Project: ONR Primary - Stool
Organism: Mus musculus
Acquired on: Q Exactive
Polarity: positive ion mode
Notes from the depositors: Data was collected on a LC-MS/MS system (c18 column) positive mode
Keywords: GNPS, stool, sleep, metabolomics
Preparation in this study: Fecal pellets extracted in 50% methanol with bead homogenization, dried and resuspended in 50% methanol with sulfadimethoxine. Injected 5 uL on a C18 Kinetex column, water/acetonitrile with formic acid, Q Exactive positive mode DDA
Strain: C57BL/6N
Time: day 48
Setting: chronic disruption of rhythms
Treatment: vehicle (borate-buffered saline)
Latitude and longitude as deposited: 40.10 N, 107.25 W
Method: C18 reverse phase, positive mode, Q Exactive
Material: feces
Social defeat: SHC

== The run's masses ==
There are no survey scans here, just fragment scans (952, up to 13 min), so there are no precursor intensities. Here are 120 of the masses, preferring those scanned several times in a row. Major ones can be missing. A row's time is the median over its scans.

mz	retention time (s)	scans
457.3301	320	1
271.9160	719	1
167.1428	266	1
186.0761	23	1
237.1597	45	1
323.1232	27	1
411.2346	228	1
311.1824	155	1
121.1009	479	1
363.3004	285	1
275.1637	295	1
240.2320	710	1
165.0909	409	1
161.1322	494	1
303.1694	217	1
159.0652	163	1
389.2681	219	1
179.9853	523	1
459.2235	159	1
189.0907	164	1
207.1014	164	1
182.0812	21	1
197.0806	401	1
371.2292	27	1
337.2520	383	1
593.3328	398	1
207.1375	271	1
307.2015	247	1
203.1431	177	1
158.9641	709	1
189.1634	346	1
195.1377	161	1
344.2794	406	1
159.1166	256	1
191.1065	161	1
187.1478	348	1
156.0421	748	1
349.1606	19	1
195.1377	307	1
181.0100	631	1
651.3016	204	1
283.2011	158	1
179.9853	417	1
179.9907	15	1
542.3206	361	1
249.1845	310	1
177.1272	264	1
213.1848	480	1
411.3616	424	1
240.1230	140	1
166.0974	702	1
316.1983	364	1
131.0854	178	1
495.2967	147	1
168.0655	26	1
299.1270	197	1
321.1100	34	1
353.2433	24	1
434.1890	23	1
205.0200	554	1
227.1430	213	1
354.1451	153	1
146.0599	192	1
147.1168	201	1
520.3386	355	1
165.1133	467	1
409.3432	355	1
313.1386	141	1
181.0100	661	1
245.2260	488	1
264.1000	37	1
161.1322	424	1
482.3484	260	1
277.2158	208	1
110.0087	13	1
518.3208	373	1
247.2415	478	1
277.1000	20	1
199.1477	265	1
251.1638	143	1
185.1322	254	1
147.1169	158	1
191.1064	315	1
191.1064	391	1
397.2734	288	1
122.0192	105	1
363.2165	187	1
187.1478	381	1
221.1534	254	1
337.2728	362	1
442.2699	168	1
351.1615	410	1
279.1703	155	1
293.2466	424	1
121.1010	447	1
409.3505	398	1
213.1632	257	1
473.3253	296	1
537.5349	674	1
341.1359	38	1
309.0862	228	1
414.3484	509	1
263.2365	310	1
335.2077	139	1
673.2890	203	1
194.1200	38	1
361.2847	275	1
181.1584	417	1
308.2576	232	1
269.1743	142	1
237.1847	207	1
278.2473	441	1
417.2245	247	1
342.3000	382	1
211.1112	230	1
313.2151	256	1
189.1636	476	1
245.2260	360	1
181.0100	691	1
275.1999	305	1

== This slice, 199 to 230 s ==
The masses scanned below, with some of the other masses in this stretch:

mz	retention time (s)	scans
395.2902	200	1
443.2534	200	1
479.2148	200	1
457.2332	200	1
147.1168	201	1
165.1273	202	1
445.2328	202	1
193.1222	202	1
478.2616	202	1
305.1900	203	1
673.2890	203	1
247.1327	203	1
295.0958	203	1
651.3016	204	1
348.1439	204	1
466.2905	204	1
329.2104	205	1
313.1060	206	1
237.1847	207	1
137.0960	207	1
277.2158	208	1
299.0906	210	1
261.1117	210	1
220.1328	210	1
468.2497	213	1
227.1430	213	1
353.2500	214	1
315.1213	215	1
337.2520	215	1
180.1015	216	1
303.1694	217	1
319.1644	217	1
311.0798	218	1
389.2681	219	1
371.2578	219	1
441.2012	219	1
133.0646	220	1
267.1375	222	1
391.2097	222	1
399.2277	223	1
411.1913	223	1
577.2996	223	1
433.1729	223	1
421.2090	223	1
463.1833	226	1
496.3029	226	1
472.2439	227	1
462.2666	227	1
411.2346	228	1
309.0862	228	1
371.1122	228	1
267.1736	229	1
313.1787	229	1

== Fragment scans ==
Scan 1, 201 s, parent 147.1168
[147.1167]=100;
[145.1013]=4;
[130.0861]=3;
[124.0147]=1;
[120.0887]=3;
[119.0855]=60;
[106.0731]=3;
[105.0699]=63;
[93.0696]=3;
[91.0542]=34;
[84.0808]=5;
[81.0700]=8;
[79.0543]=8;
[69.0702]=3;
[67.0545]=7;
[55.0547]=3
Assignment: The ion is C11H15+.
Annotated peaks:
55.0547 C4H7+ (C7H8 lost)
67.0545 C5H7+ (C6H8 lost)
69.0702 C5H9+ (C6H6 lost)
79.0543 C6H7+ (C5H8 lost)
81.0700 C6H9+ (C5H6 lost)
91.0542 C7H7+ (C4H8 lost)
93.0696 C7H9+ (C4H6 lost)
105.0699 C8H9+ (C3H6 lost)
119.0855 C9H11+ (C2H4 lost)
147.1167 C11H15+ precursor

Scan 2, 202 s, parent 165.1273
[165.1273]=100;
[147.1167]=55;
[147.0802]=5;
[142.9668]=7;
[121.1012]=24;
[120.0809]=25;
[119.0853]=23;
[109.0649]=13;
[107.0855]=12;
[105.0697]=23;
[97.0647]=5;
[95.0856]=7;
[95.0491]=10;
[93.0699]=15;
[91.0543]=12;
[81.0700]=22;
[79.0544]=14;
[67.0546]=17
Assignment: Losses from the precursor: H2O to 147.1167, C2H6O to 119.0853, C4H8 to 109.0649. Small ions: 147.1167 C11H15+, 121.1012 C9H13+, 120.0809 C8H10N+, 119.0853 C9H11+, 109.0649 C7H9O+, 107.0855 C8H11+, 105.0697 C8H9+, 97.0647 C6H9O+, 95.0856 C7H11+, 95.0491 C6H7O+, 93.0699 C7H9+, 91.0543 C7H7+, 81.0700 C6H9+, 79.0544 C6H7+, 67.0546 C5H7+. Often a marker: 120.0809 (phenylalanine immonium), 91.0543 (benzyl or tropylium); isomers are possible. No formula scored well. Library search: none.

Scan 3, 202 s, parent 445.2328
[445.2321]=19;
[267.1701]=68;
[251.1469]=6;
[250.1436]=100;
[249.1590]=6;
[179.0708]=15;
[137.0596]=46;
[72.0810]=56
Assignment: [M+H]+ of C24H32N2O6; best candidate, uncertain: JBIR-94, COc1cc(CCC(=O)NCCCCNC(=O)CCc2ccc(O)c(OC)c2)ccc1O.
Annotated peaks:
72.0810 C4H10N+
137.0596 C8H9O2+
179.0708 C10H11O3+
249.1590 C14H21N2O2+ (C10H12O4 lost)
250.1436 C14H20NO3+ (C10H13NO3 lost)
267.1701 C14H23N2O3+ (C10H10O3 lost)
445.2321 C24H33N2O6+ precursor
Possible structures for C24H32N2O6 [M+H]+ (probability):
0.70 JBIR-94, COc1cc(CCC(=O)NCCCCNC(=O)CCc2ccc(O)c(OC)c2)ccc1O
0.30 not listed

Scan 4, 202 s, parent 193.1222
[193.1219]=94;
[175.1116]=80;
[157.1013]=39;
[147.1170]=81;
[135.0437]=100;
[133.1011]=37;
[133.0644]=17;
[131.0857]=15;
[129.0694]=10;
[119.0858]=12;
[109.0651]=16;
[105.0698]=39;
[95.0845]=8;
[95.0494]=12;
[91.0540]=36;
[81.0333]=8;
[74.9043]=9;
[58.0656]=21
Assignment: The ion is C12H17O2+.
Annotated peaks:
81.0333 C5H5O+ (C7H12O lost)
91.0540 C7H7+ (C5H10O2 lost)
95.0494 C6H7O+ (C6H10O lost)
95.0845 C7H11+ (C5H6O2 lost)
105.0698 C8H9+ (C4H8O2 lost)
109.0651 C7H9O+ (C5H8O lost)
119.0858 C9H11+ (C3H6O2 lost)
129.0694 C10H9+
131.0857 C10H11+ (C2H6O2 lost)
133.0644 C9H9O+ (C3H8O lost)
133.1011 C10H13+ (C2H4O2 lost)
135.0437 C8H7O2+ (C4H10 lost)
147.1170 C11H15+ (CH2O2 lost)
157.1013 C12H13+ (2 H2O lost)
175.1116 C12H15O+ (H2O lost)
193.1219 C12H17O2+ precursor

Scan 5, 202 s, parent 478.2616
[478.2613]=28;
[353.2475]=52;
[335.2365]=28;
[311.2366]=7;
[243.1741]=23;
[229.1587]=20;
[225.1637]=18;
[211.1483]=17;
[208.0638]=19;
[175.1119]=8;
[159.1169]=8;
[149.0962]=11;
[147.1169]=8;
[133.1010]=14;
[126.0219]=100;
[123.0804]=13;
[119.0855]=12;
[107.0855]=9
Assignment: Likely formula C26H43NO7S ([M+H-2H2O]+, ion C26H40NO5S+).
Annotated peaks:
107.0855 C8H11+
119.0855 C9H11+
123.0804 C8H11O+
126.0219 C2H8NO3S+
133.1010 C10H13+
147.1169 C11H15+
149.0962 C10H13O+
159.1169 C12H15+
175.1119 C12H15O+
208.0638 C7H14NO4S+
211.1483 C16H19+
225.1637 C17H21+
229.1587 C16H21O+
243.1741 C17H23O+
311.2366 C22H31O+ (C4H9NO4S lost)
335.2365 C24H31O+
353.2475 C24H33O2+ (C2H7NO3S lost)
478.2613 C26H40NO5S+ precursor
Possible structures (probability):
0.07 CC(CCC(=O)NCCS(=O)(=O)O)C1CCC2C3C=CC4CC(=O)CCC4(C)C3CC(O)C12C as [M+H-H2O]+ (in silico)
0.04 CC(CCC(=O)NCCS(=O)(=O)O)C1CCC2=C3CCC4CC(=O)CCC4(C)C3C=CC21C as [M+H]+ (in silico)
0.89 not listed

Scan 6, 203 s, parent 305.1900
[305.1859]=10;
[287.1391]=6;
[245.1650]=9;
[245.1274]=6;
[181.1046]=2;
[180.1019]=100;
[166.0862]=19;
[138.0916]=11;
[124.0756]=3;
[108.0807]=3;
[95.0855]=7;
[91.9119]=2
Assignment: Small ions: 95.0855 C7H11+. No formula scored well. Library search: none.

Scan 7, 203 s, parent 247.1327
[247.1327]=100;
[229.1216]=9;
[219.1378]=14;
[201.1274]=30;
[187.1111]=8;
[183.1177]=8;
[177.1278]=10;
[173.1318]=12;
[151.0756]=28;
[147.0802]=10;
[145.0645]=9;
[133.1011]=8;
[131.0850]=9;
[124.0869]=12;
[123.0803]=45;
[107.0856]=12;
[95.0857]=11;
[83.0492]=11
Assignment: The ion is C15H19O3+.
Annotated peaks:
83.0492 C5H7O+ (C10H12O2 lost)
95.0857 C7H11+ (C8H8O3 lost)
107.0856 C8H11+ (C7H8O3 lost)
123.0803 C8H11O+ (C7H8O2 lost)
131.0850 C10H11+ (C5H8O3 lost)
133.1011 C10H13+ (C5H6O3 lost)
145.0645 C10H9O+ (C5H10O2 lost)
147.0802 C10H11O+ (C5H8O2 lost)
151.0756 C9H11O2+ (C6H8O lost)
173.1318 C13H17+ (C2H2O3 lost)
177.1278 C12H17O+ (C3H2O2 lost)
183.1177 C14H15+ (CH2O2 + H2O lost)
187.1111 C13H15O+ (C2H4O2 lost)
201.1274 C14H17O+ (CH2O2 lost)
219.1378 C14H19O2+ (CO lost)
229.1216 C15H17O2+ (H2O lost)
247.1327 C15H19O3+ precursor

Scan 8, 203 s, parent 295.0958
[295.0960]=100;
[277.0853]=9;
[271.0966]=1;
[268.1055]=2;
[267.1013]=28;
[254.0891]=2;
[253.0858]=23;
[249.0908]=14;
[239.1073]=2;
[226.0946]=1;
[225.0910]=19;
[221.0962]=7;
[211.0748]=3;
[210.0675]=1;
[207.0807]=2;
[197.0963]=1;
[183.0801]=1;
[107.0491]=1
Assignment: The ion is C18H15O4+.
Annotated peaks:
107.0491 C7H7O+ (C11H8O3 lost)
197.0963 C14H13O+ (C4H2O3 lost)
207.0807 C15H11O+ (C3H4O3 lost)
211.0748 C14H11O2+ (C4H4O2 lost)
221.0962 C16H13O+ (C2H2O3 lost)
225.0910 C15H13O2+ (C3H2O2 lost)
239.1073 C16H15O2+ (C2O2 lost)
249.0908 C17H13O2+ (CH2O2 lost)
253.0858 C16H13O3+ (C2H2O lost)
267.1013 C17H15O3+ (CO lost)
277.0853 C18H13O3+ (H2O lost)
295.0960 C18H15O4+ precursor

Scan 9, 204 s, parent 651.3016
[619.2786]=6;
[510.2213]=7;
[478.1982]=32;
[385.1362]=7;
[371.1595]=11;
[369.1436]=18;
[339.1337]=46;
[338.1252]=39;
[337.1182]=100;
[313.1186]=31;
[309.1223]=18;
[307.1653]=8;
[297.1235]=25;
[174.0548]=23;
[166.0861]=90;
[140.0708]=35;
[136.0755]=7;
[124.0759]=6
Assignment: Likely formula C34H42N4O9 ([M+H]+, ion C34H43N4O9+).
Annotated peaks:
124.0759 C7H10NO+
136.0755 C8H10NO+
140.0708 C7H10NO2+
166.0861 C9H12NO2+
174.0548 C10H8NO2+
297.1235 C17H17N2O3+
307.1653 C16H23N2O4+
309.1223 C18H17N2O3+
313.1186 C17H17N2O4+
337.1182 C19H17N2O4+
338.1252 C19H18N2O4+•
339.1337 C19H19N2O4+
369.1436 C20H21N2O5+
371.1595 C20H23N2O5+
385.1362 C15H21N4O8+
478.1982 C26H28N3O6+ (C8H15NO3 lost)

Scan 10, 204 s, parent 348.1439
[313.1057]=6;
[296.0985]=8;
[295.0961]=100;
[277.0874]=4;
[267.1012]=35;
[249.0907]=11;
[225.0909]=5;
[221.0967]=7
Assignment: The ion is C18H22NO6+.
Annotated peaks:
221.0967 C16H13O+
225.0909 C15H13O2+ (C3H9NO4 lost)
249.0907 C17H13O2+
267.1012 C17H15O3+
295.0961 C18H15O4+ (2 H2O + NH3 lost)

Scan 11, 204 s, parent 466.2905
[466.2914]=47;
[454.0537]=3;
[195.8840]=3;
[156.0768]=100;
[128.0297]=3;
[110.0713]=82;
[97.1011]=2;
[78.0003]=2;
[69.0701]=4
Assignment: Likely formula C24H39N3O6 ([M+H]+, ion C24H40N3O6+). A better scan would help confirm this.
Annotated peaks:
110.0713 C5H8N3+
156.0768 C6H10N3O2+
466.2914 C24H40N3O6+ precursor

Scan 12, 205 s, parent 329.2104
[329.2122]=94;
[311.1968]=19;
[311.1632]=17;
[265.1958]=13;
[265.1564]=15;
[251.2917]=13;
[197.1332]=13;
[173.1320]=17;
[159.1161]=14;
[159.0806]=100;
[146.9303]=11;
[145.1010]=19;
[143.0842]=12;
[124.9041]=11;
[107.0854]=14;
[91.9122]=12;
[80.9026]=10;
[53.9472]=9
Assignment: The ion is C21H29O3+.
Annotated peaks:
107.0854 C8H11+
145.1010 C11H13+ (C10H16O3 lost)
159.0806 C11H11O+ (C10H18O2 lost)
159.1161 C12H15+ (C9H14O3 lost)
173.1320 C13H17+ (C8H12O3 lost)
197.1332 C15H17+ (C6H12O3 lost)
265.1958 C20H25+ (CH2O2 + H2O lost)
329.2122 C21H29O3+ precursor
Possible structures for C21H28O3 [M+H]+ (probability):
0.19 CC12CCC3c4ccc(O)cc4CCC3C1CCC21CCC(O)O1
0.12 CC12CCC3c4ccc(O)cc4CCC3C13CCC(O)C2(O)CC3
0.08 CC12CCC3c4ccc(O)cc4CCC3C13CCC2(O)CC(O)C3
0.61 not listed

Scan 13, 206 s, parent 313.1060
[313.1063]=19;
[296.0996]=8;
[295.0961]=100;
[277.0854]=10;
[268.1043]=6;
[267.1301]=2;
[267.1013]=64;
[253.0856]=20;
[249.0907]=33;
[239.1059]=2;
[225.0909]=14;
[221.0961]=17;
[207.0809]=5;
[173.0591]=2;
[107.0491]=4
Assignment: Likely formula C18H16O5 ([M+H]+, ion C18H17O5+).
Annotated peaks:
107.0491 C7H7O+
207.0809 C15H11O+ (C3H6O4 lost)
221.0961 C16H13O+ (C2H4O4 lost)
225.0909 C15H13O2+ (C3H4O3 lost)
249.0907 C17H13O2+ (CH2O2 + H2O lost)
253.0856 C16H13O3+ (C2H4O2 lost)
267.1013 C17H15O3+ (CH2O2 lost)
277.0854 C18H13O3+ (2 H2O lost)
295.0961 C18H15O4+ (H2O lost)
313.1063 C18H17O5+ precursor

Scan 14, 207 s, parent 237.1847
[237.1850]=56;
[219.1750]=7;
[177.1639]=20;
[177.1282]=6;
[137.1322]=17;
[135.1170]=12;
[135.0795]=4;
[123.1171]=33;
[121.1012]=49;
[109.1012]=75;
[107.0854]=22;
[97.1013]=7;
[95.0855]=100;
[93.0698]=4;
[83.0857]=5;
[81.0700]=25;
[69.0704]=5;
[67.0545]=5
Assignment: The ion is C15H25O2+.
Annotated peaks:
67.0545 C5H7+ (C10H18O2 lost)
69.0704 C5H9+ (C10H16O2 lost)
81.0700 C6H9+ (C9H16O2 lost)
83.0857 C6H11+ (C9H14O2 lost)
93.0698 C7H9+ (C8H16O2 lost)
95.0855 C7H11+ (C8H14O2 lost)
97.1013 C7H13+ (C8H12O2 lost)
107.0854 C8H11+ (C7H14O2 lost)
109.1012 C8H13+ (C7H12O2 lost)
121.1012 C9H13+ (C6H12O2 lost)
123.1171 C9H15+ (C6H10O2 lost)
135.1170 C10H15+ (C5H10O2 lost)
137.1322 C10H17+ (C5H8O2 lost)
177.1282 C12H17O+ (C3H8O lost)
177.1639 C13H21+ (C2H4O2 lost)
219.1750 C15H23O+ (H2O lost)
237.1850 C15H25O2+ precursor

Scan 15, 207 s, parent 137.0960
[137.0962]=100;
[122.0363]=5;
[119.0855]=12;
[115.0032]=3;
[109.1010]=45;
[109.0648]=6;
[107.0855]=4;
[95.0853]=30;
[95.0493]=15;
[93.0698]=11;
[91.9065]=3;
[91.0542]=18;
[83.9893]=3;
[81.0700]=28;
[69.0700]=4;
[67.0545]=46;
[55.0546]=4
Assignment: The ion is C9H13O+.
Annotated peaks:
55.0546 C4H7+ (C5H6O lost)
67.0545 C5H7+ (C4H6O lost)
69.0700 C5H9+ (C4H4O lost)
81.0700 C6H9+ (C3H4O lost)
91.0542 C7H7+ (C2H6O lost)
93.0698 C7H9+ (C2H4O lost)
95.0493 C6H7O+ (C3H6 lost)
95.0853 C7H11+ (C2H2O lost)
107.0855 C8H11+ (CH2O lost)
109.0648 C7H9O+ (C2H4 lost)
109.1010 C8H13+ (CO lost)
119.0855 C9H11+ (H2O lost)
137.0962 C9H13O+ precursor

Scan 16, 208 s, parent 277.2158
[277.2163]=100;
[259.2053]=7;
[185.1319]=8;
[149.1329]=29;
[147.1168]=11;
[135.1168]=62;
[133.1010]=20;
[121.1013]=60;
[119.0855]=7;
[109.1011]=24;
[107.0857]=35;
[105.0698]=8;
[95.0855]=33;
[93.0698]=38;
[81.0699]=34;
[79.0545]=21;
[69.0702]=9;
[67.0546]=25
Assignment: The ion is C18H29O2+.
Annotated peaks:
67.0546 C5H7+
69.0702 C5H9+
79.0545 C6H7+ (C12H22O2 lost)
81.0699 C6H9+ (C12H20O2 lost)
93.0698 C7H9+ (C11H20O2 lost)
95.0855 C7H11+ (C11H18O2 lost)
105.0698 C8H9+ (C10H20O2 lost)
107.0857 C8H11+ (C10H18O2 lost)
109.1011 C8H13+ (C10H16O2 lost)
119.0855 C9H11+ (C9H18O2 lost)
121.1013 C9H13+ (C9H16O2 lost)
133.1010 C10H13+ (C8H16O2 lost)
135.1168 C10H15+ (C8H14O2 lost)
147.1168 C11H15+ (C7H14O2 lost)
149.1329 C11H17+ (C7H12O2 lost)
259.2053 C18H27O+ (H2O lost)
277.2163 C18H29O2+ precursor

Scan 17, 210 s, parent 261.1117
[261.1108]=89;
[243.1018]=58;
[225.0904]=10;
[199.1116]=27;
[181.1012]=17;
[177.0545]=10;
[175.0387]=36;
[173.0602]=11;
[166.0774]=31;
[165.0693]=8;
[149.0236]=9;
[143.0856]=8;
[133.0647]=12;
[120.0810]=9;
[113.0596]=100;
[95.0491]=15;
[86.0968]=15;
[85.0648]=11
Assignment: Level 4: C15H17O4+.
Annotated peaks:
85.0648 C5H9O+ (C10H8O3 lost)
95.0491 C6H7O+ (C9H10O3 lost)
113.0596 C6H9O2+ (C9H8O2 lost)
133.0647 C9H9O+ (C6H8O3 lost)
143.0856 C11H11+ (C4H6O4 lost)
149.0236 C8H5O3+ (C7H12O lost)
165.0693 C13H9+
166.0774 C13H10+•
173.0602 C11H9O2+ (C4H8O2 lost)
175.0387 C10H7O3+ (C5H10O lost)
177.0545 C10H9O3+ (C5H8O lost)
181.1012 C14H13+ (CH4O4 lost)
199.1116 C14H15O+ (CH2O3 lost)
225.0904 C15H13O2+ (2 H2O lost)
243.1018 C15H15O3+ (H2O lost)
261.1108 C15H17O4+ precursor

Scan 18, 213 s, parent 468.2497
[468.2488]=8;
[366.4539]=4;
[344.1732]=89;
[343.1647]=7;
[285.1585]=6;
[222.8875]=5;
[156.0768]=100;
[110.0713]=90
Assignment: Small ions: 156.0768 C6H10N3O2+, 110.0713 C5H8N3+. Often a marker: 110.0713 (histidine immonium); isomers are possible. Formula candidates: C26H34N3O5+, score 0.10. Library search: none.

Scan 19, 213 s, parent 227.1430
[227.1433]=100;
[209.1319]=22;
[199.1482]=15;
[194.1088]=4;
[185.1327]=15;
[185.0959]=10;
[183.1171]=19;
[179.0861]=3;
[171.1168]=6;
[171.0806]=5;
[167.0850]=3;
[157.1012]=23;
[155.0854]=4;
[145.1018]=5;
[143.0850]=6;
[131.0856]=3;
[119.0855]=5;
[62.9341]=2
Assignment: Level 3: related to the [M+H-H2O]+ ion of Dehydrocostus lactone, C=C1C(=O)OC2C1CCC(=C)C1CCC(=C)C12, with +CH2 (+14.0157 Da). 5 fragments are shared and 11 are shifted. Ion formula C16H19O+. Probably one more CH2 (methylated form or homolog); the site is not known. Treat the relationship as a lead only.
Annotated peaks:
119.0855 C9H11+ (C7H8O lost)
131.0856 C10H11+ (C6H8O lost)
143.0850 C11H11+ (C5H8O lost)
145.1018 C11H13+ (C5H6O lost)
155.0854 C12H11+ (C4H8O lost)
157.1012 C12H13+ (C4H6O lost)
167.0850 C13H11+ (C3H8O lost)
171.0806 C12H11O+ (C4H8 lost)
171.1168 C13H15+ (C3H4O lost)
179.0861 C14H11+
183.1171 C14H15+ (C2H4O lost)
185.0959 C13H13O+ (C3H6 lost)
185.1327 C14H17+ (C2H2O lost)
194.1088 C15H14+•
199.1482 C15H19+ (CO lost)
209.1319 C16H17+ (H2O lost)
227.1433 C16H19O+ precursor

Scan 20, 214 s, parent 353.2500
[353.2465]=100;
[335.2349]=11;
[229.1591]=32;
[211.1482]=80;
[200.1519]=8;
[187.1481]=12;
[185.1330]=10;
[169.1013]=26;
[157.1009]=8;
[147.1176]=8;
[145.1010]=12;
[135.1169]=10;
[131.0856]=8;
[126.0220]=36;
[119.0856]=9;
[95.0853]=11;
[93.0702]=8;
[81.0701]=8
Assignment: Small ions: 145.1010 C11H13+, 135.1169 C10H15+, 131.0856 C10H11+, 119.0856 C9H11+, 95.0853 C7H11+, 93.0702 C7H9+, 81.0701 C6H9+. No formula scored well. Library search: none.

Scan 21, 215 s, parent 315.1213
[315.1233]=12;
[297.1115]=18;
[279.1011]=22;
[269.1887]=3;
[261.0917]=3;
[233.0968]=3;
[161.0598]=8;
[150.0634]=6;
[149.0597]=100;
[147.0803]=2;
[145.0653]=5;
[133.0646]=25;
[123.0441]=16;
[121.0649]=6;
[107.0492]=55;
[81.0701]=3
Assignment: Likely formula C18H18O5 ([M+H]+, ion C18H19O5+). Class: Furanoid lignans.
Annotated peaks:
107.0492 C7H7O+
121.0649 C8H9O+ (C10H10O4 lost)
123.0441 C7H7O2+ (C11H12O3 lost)
133.0646 C9H9O+ (C9H10O4 lost)
145.0653 C10H9O+ (C8H10O4 lost)
149.0597 C9H9O2+ (C9H10O3 lost)
161.0598 C10H9O2+ (C8H10O3 lost)
279.1011 C18H15O3+ (2 H2O lost)
297.1115 C18H17O4+ (H2O lost)
315.1233 C18H19O5+ precursor
Possible structures for C18H18O5 [M+H]+ (probability):
0.23 4-Hydroxyenterolactone, O=C1OCC(Cc2cccc(O)c2)C1Cc1ccc(O)c(O)c1
0.20 4'-Hydroxyenterolactone, O=C1OCC(Cc2ccc(O)c(O)c2)C1Cc1cccc(O)c1
0.06 5-Hydroxyenterolactone, O=C1OCC(Cc2cccc(O)c2)C1Cc1cc(O)cc(O)c1
0.05 2'-Hydroxyenterolactone, O=C1OCC(Cc2cccc(O)c2O)C1Cc1cccc(O)c1
0.46 not listed

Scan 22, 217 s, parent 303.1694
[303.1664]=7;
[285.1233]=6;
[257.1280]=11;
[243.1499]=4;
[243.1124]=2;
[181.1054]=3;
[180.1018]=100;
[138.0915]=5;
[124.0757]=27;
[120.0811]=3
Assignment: Best ion formula, uncertain: C17H23N2O3+.
Annotated peaks:
124.0757 C7H10NO+ (C10H13NO2 lost)
138.0915 C8H12NO+ (C9H11NO2 lost)
180.1018 C10H14NO2+ (C7H9NO lost)
257.1280 C15H17N2O2+ (C2H6O lost)

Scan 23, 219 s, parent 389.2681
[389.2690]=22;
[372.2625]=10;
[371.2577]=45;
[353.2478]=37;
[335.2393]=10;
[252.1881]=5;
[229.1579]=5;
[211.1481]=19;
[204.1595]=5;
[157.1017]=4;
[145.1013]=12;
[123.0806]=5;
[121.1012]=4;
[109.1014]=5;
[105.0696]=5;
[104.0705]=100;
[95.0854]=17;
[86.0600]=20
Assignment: The ion is C24H37O4+. Class: Steroids and steroid derivatives.
Annotated peaks:
95.0854 C7H11+
105.0696 C8H9+
109.1014 C8H13+
121.1012 C9H13+
123.0806 C8H11O+
145.1013 C11H13+
157.1017 C12H13+
211.1481 C16H19+ (C8H18O4 lost)
229.1579 C16H21O+ (C8H16O3 lost)
353.2478 C24H33O2+ (2 H2O lost)
371.2577 C24H35O3+ (H2O lost)
389.2690 C24H37O4+ precursor

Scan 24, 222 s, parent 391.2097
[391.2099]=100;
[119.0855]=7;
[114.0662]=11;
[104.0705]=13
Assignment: Best ion formula, uncertain: C20H32NaO6+. A better scan would help confirm this.

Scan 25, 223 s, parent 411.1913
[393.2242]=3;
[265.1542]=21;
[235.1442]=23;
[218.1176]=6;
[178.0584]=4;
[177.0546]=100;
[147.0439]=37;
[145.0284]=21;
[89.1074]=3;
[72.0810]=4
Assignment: [M+H]+ of C23H26N2O5, probably COc1cc(C=CC(=O)NCCCCNC(=O)C=Cc2ccc(O)cc2)ccc1O.
Annotated peaks:
145.0284 C9H5O2+
147.0439 C9H7O2+ coumaroyl acylium
177.0546 C10H9O3+ feruloyl acylium
218.1176 C13H16NO2+ (piece *CCCCNC(=O)C=Cc1ccc(O)cc1)
235.1442 C13H19N2O2+ (piece *NCCCCNC(=O)C=Cc1ccc(O)cc1)
265.1542 C14H21N2O3+ (C9H6O2 lost)
Possible structures for C23H26N2O5 [M+H]+ (probability):
0.71 COc1cc(C=CC(=O)NCCCCNC(=O)C=Cc2ccc(O)cc2)ccc1O
0.04 Coumaroyl feruloylputrescine, COc1cc(C=CC(=O)N(CCCCN)C(=O)C=Cc2ccc(O)cc2)ccc1O
0.25 not listed

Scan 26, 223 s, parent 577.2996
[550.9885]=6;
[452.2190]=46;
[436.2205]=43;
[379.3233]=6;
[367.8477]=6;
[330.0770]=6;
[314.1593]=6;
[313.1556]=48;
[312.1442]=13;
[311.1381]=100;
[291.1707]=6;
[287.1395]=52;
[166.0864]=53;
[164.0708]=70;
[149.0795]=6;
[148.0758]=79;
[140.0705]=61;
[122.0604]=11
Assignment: Best ion formula, uncertain: C32H41N4O6+.
Annotated peaks:
122.0604 C7H8NO+
140.0705 C7H10NO2+
148.0758 C9H10NO+
164.0708 C9H10NO2+
166.0864 C9H12NO2+
287.1395 C16H19N2O3+
291.1707 C16H23N2O3+
311.1381 C18H19N2O3+
313.1556 C18H21N2O3+
330.0770 C20H12NO4+
452.2190 C25H30N3O5+ (C7H11NO lost)

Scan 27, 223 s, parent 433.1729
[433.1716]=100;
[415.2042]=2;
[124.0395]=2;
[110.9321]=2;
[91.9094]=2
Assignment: Appears at about the same time as scan 25, and the two masses fit one molecule, C23H26N2O5, as [M+H]+ there and [M+Na]+ here. So this ion is probably C23H26N2NaO5+.

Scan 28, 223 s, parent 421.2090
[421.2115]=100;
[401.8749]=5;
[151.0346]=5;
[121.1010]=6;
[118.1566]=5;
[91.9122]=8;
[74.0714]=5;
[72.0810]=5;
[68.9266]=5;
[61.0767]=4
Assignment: Best ion formula, uncertain: C23H30N2NaO4+. A better scan would help confirm this.

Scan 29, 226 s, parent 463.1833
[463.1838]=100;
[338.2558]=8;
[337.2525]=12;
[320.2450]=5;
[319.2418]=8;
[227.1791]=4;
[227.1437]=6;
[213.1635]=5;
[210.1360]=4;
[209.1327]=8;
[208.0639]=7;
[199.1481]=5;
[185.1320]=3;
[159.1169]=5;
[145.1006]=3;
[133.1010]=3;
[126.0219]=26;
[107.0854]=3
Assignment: Small ions: 159.1169 C12H15+, 145.1006 C11H13+, 133.1010 C10H13+, 107.0854 C8H11+. No formula scored well. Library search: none.

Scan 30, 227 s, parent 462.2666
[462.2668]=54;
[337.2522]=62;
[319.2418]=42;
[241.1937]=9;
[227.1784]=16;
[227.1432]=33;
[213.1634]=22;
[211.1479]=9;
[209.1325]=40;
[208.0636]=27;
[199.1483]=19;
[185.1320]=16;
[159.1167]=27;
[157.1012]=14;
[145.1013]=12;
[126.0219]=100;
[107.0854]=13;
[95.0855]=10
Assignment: Best ion formula, uncertain: C26H40NO4S+.
Annotated peaks:
95.0855 C7H11+
107.0854 C8H11+
126.0219 C2H8NO3S+
145.1013 C11H13+
157.1012 C12H13+
159.1167 C12H15+
185.1320 C14H17+
199.1483 C15H19+
208.0636 C7H14NO4S+
209.1325 C16H17+
211.1479 C16H19+
213.1634 C16H21+
227.1432 C16H19O+
319.2418 C24H31+
337.2522 C24H33O+ (C2H7NO3S lost)
462.2668 C26H40NO4S+ precursor

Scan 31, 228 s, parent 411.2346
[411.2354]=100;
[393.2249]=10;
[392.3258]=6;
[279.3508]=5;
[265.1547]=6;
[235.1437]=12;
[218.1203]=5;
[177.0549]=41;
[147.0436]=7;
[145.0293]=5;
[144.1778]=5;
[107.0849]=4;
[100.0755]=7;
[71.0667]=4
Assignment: Best ion formula, uncertain: C20H36NaO7+. A better scan would help confirm this.
Annotated peaks:
107.0849 C8H11+
145.0293 C9H5O2+
147.0436 C9H7O2+
177.0549 C10H9O3+
393.2249 C20H34NaO6+ (H2O lost)
411.2354 C20H36NaO7+ precursor

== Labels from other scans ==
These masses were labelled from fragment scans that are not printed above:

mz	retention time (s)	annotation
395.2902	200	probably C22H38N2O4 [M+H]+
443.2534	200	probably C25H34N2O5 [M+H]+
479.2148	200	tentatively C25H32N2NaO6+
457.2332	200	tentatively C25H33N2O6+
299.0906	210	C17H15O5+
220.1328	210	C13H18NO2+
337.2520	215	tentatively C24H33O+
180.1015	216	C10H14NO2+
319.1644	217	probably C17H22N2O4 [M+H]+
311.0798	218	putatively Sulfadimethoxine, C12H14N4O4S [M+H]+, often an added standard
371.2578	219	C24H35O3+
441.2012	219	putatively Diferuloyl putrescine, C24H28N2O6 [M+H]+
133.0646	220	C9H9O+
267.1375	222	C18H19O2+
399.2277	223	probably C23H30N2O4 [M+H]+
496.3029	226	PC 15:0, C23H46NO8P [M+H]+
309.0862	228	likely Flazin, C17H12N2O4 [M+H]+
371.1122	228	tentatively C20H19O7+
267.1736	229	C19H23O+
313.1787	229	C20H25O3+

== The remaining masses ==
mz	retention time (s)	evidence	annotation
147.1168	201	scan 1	C11H15+
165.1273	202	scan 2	unassigned
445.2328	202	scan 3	tentatively JBIR-94, C24H32N2O6 [M+H]+
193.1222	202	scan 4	C12H17O2+
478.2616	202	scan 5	probably C26H43NO7S [M+H-2H2O]+
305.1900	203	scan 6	unassigned
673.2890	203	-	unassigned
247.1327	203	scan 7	C15H19O3+
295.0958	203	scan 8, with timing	probably [M+H-H2O]+ of the molecule that gives 313.1060 (C18H16O5)
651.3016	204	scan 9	probably C34H42N4O9 [M+H]+
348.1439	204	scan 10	C18H22NO6+
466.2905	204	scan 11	probably C24H39N3O6 [M+H]+
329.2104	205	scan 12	C21H29O3+
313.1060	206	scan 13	probably C18H16O5 [M+H]+
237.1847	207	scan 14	C15H25O2+
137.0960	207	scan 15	C9H13O+
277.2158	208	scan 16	C18H29O2+
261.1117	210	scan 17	C15H17O4+
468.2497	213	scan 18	unassigned
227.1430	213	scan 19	C16H19O+
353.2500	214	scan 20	unassigned
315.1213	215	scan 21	probably C18H18O5 [M+H]+
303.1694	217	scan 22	tentatively C17H23N2O3+
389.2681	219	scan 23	C24H37O4+
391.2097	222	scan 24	tentatively C20H32NaO6+
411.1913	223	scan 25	likely COc1cc(C=CC(=O)NCCCCNC(=O)C=Cc2ccc(O)cc2)ccc1O, C23H26N2O5 [M+H]+
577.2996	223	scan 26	tentatively C32H41N4O6+
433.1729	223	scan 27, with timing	probably [M+Na]+ of the molecule that gives 411.1913 (C23H26N2O5)
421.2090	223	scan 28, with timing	probably [M+Na]+ of the molecule that gives 399.2277 (C23H30N2O4)
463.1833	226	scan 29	unassigned
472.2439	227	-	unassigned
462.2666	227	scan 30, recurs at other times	tentatively C26H40NO4S+ (perhaps background, or a peak's tail)
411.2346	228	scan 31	tentatively C20H36NaO7+

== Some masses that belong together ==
- At 206 s, 2 masses probably come from one molecule, C18H16O5: 313.1060 [M+H]+ and 295.0958 [M+H-H2O]+.
- At 223 s, 2 masses probably come from one molecule, C23H30N2O4: 399.2277 [M+H]+ and 421.2090 [M+Na]+.
- At 223 s, 2 masses probably come from one molecule, likely COc1cc(C=CC(=O)NCCCCNC(=O)C=Cc2ccc(O)cc2)ccc1O (C23H26N2O5): 411.1913 [M+H]+ and 433.1729 [M+Na]+.